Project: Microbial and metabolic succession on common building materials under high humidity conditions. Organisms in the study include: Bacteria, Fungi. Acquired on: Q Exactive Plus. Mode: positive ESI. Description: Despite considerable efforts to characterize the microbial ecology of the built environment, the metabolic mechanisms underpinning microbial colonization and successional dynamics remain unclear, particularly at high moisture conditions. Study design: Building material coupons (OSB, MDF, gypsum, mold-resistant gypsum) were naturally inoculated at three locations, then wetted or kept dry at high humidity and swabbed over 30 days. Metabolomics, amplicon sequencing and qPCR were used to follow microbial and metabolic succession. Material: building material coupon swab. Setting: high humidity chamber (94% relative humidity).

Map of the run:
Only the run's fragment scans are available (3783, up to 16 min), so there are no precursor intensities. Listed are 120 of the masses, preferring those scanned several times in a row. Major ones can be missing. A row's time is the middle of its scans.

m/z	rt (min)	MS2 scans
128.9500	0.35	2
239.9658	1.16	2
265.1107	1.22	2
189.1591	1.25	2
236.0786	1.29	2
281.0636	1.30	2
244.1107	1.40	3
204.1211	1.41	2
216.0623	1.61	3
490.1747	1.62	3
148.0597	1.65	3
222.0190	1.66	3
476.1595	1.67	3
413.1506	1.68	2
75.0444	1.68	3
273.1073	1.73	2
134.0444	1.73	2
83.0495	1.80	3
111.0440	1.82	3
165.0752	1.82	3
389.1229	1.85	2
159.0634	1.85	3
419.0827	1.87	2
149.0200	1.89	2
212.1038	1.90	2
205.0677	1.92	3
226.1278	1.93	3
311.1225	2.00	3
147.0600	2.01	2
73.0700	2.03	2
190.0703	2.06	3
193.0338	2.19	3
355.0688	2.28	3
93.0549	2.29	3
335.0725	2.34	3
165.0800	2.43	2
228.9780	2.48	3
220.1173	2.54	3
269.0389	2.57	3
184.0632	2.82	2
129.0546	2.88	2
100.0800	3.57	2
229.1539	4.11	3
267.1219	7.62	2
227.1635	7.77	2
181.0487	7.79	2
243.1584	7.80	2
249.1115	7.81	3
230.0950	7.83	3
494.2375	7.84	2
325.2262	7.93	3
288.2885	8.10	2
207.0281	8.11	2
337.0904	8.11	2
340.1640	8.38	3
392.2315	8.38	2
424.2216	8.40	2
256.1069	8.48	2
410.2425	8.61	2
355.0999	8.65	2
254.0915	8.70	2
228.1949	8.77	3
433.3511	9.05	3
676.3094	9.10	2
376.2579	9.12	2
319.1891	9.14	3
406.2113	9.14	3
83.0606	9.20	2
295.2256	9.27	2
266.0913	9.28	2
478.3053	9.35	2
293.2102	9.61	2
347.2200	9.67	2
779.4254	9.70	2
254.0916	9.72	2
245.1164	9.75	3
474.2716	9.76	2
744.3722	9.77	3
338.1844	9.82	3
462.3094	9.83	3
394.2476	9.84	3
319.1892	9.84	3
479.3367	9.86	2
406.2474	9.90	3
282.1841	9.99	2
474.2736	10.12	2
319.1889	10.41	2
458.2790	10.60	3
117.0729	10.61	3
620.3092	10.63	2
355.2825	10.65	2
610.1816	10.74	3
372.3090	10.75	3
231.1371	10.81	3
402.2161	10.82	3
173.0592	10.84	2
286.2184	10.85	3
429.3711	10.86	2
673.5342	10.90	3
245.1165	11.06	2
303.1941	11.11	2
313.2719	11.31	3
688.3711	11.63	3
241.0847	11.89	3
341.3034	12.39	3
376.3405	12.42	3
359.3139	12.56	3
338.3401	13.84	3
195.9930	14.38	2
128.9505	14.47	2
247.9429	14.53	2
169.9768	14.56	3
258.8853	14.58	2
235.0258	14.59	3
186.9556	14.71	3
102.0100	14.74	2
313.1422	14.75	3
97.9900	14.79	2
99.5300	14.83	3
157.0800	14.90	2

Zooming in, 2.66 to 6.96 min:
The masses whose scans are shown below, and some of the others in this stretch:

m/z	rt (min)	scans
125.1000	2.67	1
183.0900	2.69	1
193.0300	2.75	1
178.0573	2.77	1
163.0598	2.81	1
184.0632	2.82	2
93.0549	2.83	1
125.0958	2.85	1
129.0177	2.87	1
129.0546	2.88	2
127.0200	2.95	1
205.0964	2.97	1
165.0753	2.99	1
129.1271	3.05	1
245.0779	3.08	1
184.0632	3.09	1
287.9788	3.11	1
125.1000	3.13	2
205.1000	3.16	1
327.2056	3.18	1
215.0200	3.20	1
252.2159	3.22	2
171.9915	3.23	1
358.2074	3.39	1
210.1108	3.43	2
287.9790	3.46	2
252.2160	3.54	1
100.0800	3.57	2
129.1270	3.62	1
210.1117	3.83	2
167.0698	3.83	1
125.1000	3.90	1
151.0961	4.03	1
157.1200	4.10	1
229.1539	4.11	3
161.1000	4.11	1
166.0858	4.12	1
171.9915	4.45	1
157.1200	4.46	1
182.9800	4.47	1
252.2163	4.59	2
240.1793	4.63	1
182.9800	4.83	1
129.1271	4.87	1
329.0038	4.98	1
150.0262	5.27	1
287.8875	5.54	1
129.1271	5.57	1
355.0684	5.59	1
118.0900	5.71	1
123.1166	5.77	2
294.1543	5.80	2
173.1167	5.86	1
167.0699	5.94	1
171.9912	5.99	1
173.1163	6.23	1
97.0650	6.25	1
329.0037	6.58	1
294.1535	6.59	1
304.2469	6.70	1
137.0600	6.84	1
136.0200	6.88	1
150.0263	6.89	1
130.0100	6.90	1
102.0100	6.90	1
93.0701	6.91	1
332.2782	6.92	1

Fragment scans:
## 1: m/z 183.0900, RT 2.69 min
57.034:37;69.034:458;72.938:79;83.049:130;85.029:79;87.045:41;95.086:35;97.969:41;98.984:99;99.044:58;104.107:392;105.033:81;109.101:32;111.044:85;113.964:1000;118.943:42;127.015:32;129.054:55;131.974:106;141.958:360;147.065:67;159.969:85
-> Best ion formula, uncertain: C12H11N2+. The call may need more than this one scan. Some main peaks are unassigned, so the spectrum may be mixed.

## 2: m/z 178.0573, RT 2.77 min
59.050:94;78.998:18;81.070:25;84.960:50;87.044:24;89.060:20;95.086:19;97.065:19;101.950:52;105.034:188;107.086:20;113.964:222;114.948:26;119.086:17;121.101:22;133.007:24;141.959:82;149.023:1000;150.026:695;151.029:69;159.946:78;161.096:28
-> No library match. Formula: undetermined. Precursor loses C2H4 to 150.026.

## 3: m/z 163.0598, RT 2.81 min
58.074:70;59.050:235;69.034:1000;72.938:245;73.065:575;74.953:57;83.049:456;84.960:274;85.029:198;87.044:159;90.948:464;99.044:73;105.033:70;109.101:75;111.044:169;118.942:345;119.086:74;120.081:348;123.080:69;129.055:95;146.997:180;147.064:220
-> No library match. Formula: undetermined. Fragments with one fitting formula: 129.055 C6H9O3+, 111.044 C6H7O2+, 99.044 C5H7O2+, 87.044 C4H7O2+, 85.029 C4H5O2+, 83.049 C5H7O+, 73.065 C4H9O+, 69.034 C4H5O+, 59.050 C3H7O+.

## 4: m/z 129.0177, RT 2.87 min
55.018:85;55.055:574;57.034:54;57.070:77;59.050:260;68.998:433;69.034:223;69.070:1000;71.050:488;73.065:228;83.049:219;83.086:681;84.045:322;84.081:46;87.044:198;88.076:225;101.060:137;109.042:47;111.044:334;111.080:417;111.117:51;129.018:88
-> Best ion formula, uncertain: C5H5O4+. A better scan would help confirm this. Some main peaks are unassigned, so the spectrum may be mixed.

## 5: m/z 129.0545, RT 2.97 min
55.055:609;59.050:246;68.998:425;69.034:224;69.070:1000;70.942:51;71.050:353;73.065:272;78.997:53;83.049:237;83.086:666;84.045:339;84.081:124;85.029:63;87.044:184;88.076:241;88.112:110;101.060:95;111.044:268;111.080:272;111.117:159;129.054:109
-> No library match. Formula: undetermined. Precursor loses H2O to 111.044, CH2O2 to 83.049, C2H4O2 to 69.034, C2H2O3 to 55.055. Fragments with one fitting formula: 101.060 C5H9O2+, 87.044 C4H7O2+, 85.029 C4H5O2+, 84.045 C4H6NO+, 83.049 C5H7O+, 73.065 C4H9O+, 71.050 C4H7O+, 69.070 C5H9+, 69.034 C4H5O+, 59.050 C3H7O+, 55.055 C4H7+.

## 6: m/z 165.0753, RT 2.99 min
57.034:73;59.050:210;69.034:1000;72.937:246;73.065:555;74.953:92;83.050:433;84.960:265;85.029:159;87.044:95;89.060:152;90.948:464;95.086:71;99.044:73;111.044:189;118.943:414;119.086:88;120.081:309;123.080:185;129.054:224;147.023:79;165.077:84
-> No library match. Formula: undetermined. Precursor loses 2 H2O to 129.054, 3 H2O to 111.044. Fragments with one fitting formula: 119.086 C9H11+, 99.044 C5H7O2+, 95.086 C7H11+, 89.060 C4H9O2+, 87.044 C4H7O2+, 73.065 C4H9O+, 59.050 C3H7O+, 57.034 C3H5O+.

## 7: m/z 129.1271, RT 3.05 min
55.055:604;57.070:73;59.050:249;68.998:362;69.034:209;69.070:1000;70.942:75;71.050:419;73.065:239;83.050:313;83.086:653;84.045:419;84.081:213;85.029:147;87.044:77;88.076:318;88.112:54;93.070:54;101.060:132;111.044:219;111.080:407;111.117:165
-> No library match. Formula: undetermined. Precursor loses H2O to 111.117, C2H6O to 83.086, C4H8 to 73.065. Fragments with one fitting formula: 111.117 C8H15+, 88.112 C5H14N+, 84.081 C5H10N+, 83.086 C6H11+, 73.065 C4H9O+, 71.050 C4H7O+, 69.070 C5H9+, 59.050 C3H7O+, 57.070 C4H9+, 55.055 C4H7+.

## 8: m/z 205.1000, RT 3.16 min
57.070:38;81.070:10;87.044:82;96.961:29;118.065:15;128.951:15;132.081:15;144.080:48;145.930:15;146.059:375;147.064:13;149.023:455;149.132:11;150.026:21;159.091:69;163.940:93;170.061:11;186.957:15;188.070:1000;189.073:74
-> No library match. Formula: undetermined. Fragments with one fitting formula: 87.044 C4H7O2+.

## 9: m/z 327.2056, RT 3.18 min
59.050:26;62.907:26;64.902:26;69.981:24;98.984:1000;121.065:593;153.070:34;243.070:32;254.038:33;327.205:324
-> Best ion formula, uncertain: C20H27N2O2+.

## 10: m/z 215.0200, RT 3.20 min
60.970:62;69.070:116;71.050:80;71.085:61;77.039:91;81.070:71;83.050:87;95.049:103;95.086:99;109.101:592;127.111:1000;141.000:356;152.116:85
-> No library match. Formula: undetermined. Fragments with one fitting formula: 95.049 C6H7O+, 77.039 C6H5+.

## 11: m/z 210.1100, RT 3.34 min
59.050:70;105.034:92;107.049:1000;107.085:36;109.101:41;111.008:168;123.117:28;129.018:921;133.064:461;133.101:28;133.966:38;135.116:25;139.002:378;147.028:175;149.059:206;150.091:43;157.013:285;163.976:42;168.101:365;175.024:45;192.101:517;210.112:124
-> Best ion formula, uncertain: C9H17NNaO3+. Another ion of the same compound would help confirm this.

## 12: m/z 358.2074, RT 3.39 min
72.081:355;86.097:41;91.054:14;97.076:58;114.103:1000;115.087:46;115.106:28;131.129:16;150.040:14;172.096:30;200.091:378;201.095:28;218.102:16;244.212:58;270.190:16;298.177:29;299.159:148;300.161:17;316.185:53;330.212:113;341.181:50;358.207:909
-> Neutral formula C15H27N5O5 ([M+H]+); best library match 3-[[(2S)-1-(4-carbamimidamidobutylamino)-4-methyl-1-oxopentan-2-yl]carbamoyl]oxirane-2-carboxylic acid, SMILES C(=O)(NCCCCN=C(N)N)C(CC(C)C)NC(=O)C1OC1C(=O)O. Isomers are not excluded.
Annotated peaks:
- 358.207: C15H28N5O5+ precursor
- 341.181: C15H25N4O5+
- 330.212: C14H28N5O4+
- 316.185: C14H26N3O5+
- 299.159: C14H23N2O5+
- 298.177: C14H24N3O4+
- 244.212: C11H26N5O+
- 218.102: C9H16NO5+
- 200.091: C9H14NO4+
- 131.129: C5H15N4+
- 115.087: C5H11N2O+
- 114.103: C5H12N3+
- 97.076: C5H9N2+
- 86.097: C5H12N+
- 72.081: C4H10N+

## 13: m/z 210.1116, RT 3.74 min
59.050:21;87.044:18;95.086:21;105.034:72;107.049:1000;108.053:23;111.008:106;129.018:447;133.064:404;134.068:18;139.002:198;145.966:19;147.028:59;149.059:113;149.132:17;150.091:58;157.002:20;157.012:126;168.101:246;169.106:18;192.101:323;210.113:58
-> Composition C11H16NO3+; not identified further. Confidence 0.99.
Annotated peaks:
- 210.113: C11H16NO3+ precursor
- 192.101: C11H14NO2+
- 168.101: C9H14NO2+
- 150.091: C9H12NO+
- 149.059: C9H9O2+
- 133.064: C9H9O+
- 111.008: C5H3O3+
- 107.049: C7H7O+
- 105.034: C7H5O+

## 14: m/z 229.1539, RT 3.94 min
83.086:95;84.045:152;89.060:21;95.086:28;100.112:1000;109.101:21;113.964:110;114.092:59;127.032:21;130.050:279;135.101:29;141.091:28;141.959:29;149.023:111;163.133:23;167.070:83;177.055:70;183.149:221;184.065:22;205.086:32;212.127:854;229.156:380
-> C11H21N2O3+; most likely C11H20N2O3 as [M+H]+. No structure assigned. Confidence 0.96.
Annotated peaks:
- 229.156: C11H21N2O3+ precursor
- 212.127: C11H18NO3+
- 183.149: C10H19N2O+
- 130.050: C5H8NO3+
- 114.092: C6H12NO+
- 100.112: C6H14N+
- 84.045: C4H6NO+
- 83.086: C6H11+
Structure candidates for C11H20N2O3 [M+H]+, most likely first:
- 2-amino-5-(cyclohexylamino)-5-oxopentanoic acid, NC(CCC(=O)NC1CCCCC1)C(=O)O (0.49)
- none of these (0.51)

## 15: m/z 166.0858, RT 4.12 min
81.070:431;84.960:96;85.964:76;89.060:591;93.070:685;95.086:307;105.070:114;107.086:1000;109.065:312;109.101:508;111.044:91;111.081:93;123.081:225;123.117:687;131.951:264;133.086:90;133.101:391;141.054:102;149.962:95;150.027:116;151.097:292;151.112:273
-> Composition C9H12NO2+; not identified further. Confidence 0.99.
Annotated peaks:
- 123.081: C8H11O+
- 111.081: C7H11O+
- 111.044: C6H7O2+
- 109.065: C7H9O+
- 107.086: C8H11+
- 105.070: C8H9+
- 95.086: C7H11+
- 93.070: C7H9+
- 81.070: C6H9+

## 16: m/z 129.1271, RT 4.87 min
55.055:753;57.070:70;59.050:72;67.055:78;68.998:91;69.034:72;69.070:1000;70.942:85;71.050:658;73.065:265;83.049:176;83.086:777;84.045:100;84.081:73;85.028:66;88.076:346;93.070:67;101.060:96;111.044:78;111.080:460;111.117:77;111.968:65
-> C8H17O+; most likely C8H16O as [M+H]+. No structure assigned. Confidence 0.94.
Annotated peaks:
- 111.117: C8H15+
- 83.086: C6H11+
- 73.065: C4H9O+
- 71.050: C4H7O+
- 69.070: C5H9+
- 67.055: C5H7+
- 59.050: C3H7O+
- 57.070: C4H9+
- 55.055: C4H7+
Structure candidates for C8H16O [M+H]+, most likely first:
- 1-Octen-3-ol, C=CC(O)CCCCC (0.10)
- 3,4-dimethylhexanal, CCC(C)C(C)CC=O (0.03)
- none of these (0.87)

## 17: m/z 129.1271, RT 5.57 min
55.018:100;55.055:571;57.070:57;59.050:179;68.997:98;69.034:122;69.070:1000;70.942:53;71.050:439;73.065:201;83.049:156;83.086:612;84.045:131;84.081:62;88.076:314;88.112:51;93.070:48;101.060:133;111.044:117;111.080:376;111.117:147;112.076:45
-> C8H17O+; most likely C8H16O as [M+H]+. No structure assigned. Confidence 0.94.
Annotated peaks:
- 111.117: C8H15+
- 83.086: C6H11+
- 73.065: C4H9O+
- 71.050: C4H7O+
- 69.070: C5H9+
- 59.050: C3H7O+
- 57.070: C4H9+
- 55.055: C4H7+
Structure candidates for C8H16O [M+H]+, most likely first:
- 1-Octen-3-ol, C=CC(O)CCCCC (0.11)
- 3,4-dimethylhexanal, CCC(C)C(C)CC=O (0.03)
- none of these (0.86)

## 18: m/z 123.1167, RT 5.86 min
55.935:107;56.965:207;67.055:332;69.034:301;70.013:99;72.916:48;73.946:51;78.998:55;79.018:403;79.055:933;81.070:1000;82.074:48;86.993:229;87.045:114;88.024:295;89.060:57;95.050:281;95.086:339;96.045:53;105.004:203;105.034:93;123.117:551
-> Composition C9H15+; not identified further. Possibly formed in the source. Confidence 0.94.
Annotated peaks:
- 123.117: C9H15+ precursor
- 95.086: C7H11+
- 81.070: C6H9+
- 79.055: C6H7+
- 67.055: C5H7+

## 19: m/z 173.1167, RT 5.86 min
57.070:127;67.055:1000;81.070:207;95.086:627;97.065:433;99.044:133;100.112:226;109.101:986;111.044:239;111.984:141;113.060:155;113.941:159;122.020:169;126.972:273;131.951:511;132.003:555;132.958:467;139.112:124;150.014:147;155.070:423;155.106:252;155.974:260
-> C9H17O3+; most likely C9H16O3 as [M+H]+. No structure assigned. Confidence 0.96.
Annotated peaks:
- 155.106: C9H15O2+
- 113.060: C6H9O2+
- 111.044: C6H7O2+
- 109.101: C8H13+
- 99.044: C5H7O2+
- 97.065: C6H9O+
- 95.086: C7H11+
- 81.070: C6H9+
- 67.055: C5H7+
- 57.070: C4H9+

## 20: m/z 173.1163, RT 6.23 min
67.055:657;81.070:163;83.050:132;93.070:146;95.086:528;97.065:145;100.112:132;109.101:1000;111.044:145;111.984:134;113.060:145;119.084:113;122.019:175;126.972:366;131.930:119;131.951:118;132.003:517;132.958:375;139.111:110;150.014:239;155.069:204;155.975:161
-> C9H17O3+; most likely C9H16O3 as [M+H]+. No structure assigned. Confidence 0.97.
Annotated peaks:
- 113.060: C6H9O2+
- 111.044: C6H7O2+
- 109.101: C8H13+
- 97.065: C6H9O+
- 95.086: C7H11+
- 93.070: C7H9+
- 83.050: C5H7O+
- 81.070: C6H9+
- 67.055: C5H7+

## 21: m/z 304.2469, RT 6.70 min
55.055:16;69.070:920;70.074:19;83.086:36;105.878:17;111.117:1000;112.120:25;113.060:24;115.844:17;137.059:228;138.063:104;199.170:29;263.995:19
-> Composition C16H34NO4+; not identified further. Confidence 1.00. Likely class: Carboxylic acids and derivatives.
Annotated peaks:
- 137.059: C8H9O2+
- 111.117: C8H15+
- 69.070: C5H9+

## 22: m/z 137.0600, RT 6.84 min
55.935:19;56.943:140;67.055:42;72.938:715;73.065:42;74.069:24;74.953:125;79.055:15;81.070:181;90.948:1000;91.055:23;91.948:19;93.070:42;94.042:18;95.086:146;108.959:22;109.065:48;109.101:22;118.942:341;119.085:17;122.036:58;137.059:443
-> Reads as inorganic or metal-containing ion. Confidence 0.80.

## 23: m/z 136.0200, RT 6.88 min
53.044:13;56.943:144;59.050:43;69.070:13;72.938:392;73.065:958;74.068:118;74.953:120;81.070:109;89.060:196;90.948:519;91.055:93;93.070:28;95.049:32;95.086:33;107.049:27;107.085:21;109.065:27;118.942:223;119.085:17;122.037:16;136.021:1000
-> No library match. Formula: undetermined.

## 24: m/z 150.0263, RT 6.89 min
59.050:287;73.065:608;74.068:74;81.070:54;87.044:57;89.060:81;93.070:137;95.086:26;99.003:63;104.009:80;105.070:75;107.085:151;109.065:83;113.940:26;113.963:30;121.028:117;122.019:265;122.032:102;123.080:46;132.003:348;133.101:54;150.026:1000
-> Composition C8H5O3+; not identified further. The selected precursor is its M+1 isotope peak.

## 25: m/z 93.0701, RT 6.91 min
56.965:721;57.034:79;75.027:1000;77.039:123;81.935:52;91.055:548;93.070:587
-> Composition C7H9+; not identified further. A better scan would help confirm this. Some main peaks are unassigned, so the spectrum may be mixed.

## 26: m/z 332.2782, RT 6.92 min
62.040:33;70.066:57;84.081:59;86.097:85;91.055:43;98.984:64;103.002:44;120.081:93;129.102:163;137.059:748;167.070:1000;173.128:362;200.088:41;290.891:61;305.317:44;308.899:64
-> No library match. Formula: undetermined. Fragments with one fitting formula: 129.102 C6H13N2O+, 120.081 C8H10N+, 86.097 C5H12N+, 84.081 C5H10N+, 70.066 C4H8N+.

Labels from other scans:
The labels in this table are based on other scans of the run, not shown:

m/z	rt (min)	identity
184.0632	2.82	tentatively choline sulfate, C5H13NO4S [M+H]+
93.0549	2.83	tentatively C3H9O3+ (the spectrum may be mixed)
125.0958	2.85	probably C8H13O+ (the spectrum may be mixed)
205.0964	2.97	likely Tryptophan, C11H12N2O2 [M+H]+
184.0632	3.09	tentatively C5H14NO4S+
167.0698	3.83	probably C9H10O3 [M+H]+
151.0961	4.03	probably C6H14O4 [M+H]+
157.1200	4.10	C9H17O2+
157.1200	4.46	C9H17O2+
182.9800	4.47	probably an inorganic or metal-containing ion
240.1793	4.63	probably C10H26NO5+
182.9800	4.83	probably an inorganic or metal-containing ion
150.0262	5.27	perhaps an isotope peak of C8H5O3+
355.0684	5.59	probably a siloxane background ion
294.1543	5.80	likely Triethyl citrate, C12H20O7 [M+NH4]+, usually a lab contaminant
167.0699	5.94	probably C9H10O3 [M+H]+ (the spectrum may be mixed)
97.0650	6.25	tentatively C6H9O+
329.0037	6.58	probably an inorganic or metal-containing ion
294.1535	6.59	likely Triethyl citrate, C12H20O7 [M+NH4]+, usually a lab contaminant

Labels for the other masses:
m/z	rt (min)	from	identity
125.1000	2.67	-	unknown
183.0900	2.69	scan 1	tentatively C12H11N2+ (the spectrum may be mixed)
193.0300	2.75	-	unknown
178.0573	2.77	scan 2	unknown
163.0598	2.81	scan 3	unknown
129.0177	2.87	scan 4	tentatively C5H5O4+ (the spectrum may be mixed)
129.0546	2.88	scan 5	unknown
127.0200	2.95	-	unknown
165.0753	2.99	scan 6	unknown
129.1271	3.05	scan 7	unknown
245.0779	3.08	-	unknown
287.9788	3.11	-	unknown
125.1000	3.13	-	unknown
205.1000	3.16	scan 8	unknown
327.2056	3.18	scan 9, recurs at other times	tentatively C20H27N2O2+ (perhaps background, or a peak's tail)
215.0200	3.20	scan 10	unknown
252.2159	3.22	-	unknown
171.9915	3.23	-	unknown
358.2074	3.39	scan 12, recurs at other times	putatively 3-[[(2S)-1-(4-carbamimidamidobutylamino)-4-methyl-1-oxopentan-2-yl]carbamoyl]oxirane-2-carboxylic acid or an isomer, C15H27N5O5 [M+H]+, usually a lab contaminant (perhaps background, or a peak's tail)
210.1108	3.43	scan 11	tentatively C9H17NNaO3+
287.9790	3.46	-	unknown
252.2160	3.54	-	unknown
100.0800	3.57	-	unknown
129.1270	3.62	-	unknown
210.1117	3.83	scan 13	C11H16NO3+
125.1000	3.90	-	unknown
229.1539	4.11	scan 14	probably C11H20N2O3 [M+H]+
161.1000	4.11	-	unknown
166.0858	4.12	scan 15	C9H12NO2+
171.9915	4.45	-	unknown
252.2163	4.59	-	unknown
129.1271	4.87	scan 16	probably C8H16O [M+H]+
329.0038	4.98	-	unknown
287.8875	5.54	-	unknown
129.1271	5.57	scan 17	probably C8H16O [M+H]+
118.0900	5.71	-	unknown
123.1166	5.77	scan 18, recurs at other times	probably C9H15+ (perhaps background, or a peak's tail)
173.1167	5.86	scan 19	probably C9H16O3 [M+H]+
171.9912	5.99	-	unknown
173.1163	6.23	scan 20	probably C9H16O3 [M+H]+
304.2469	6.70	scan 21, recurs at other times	C16H34NO4+ (perhaps background, or a peak's tail)
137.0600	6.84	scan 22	probably an inorganic or metal-containing ion
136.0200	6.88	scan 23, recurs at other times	unknown (perhaps background, or a peak's tail)
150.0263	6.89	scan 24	perhaps an isotope peak of C8H5O3+
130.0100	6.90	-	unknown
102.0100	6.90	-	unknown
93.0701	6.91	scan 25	probably C7H9+ (the spectrum may be mixed)
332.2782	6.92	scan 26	unknown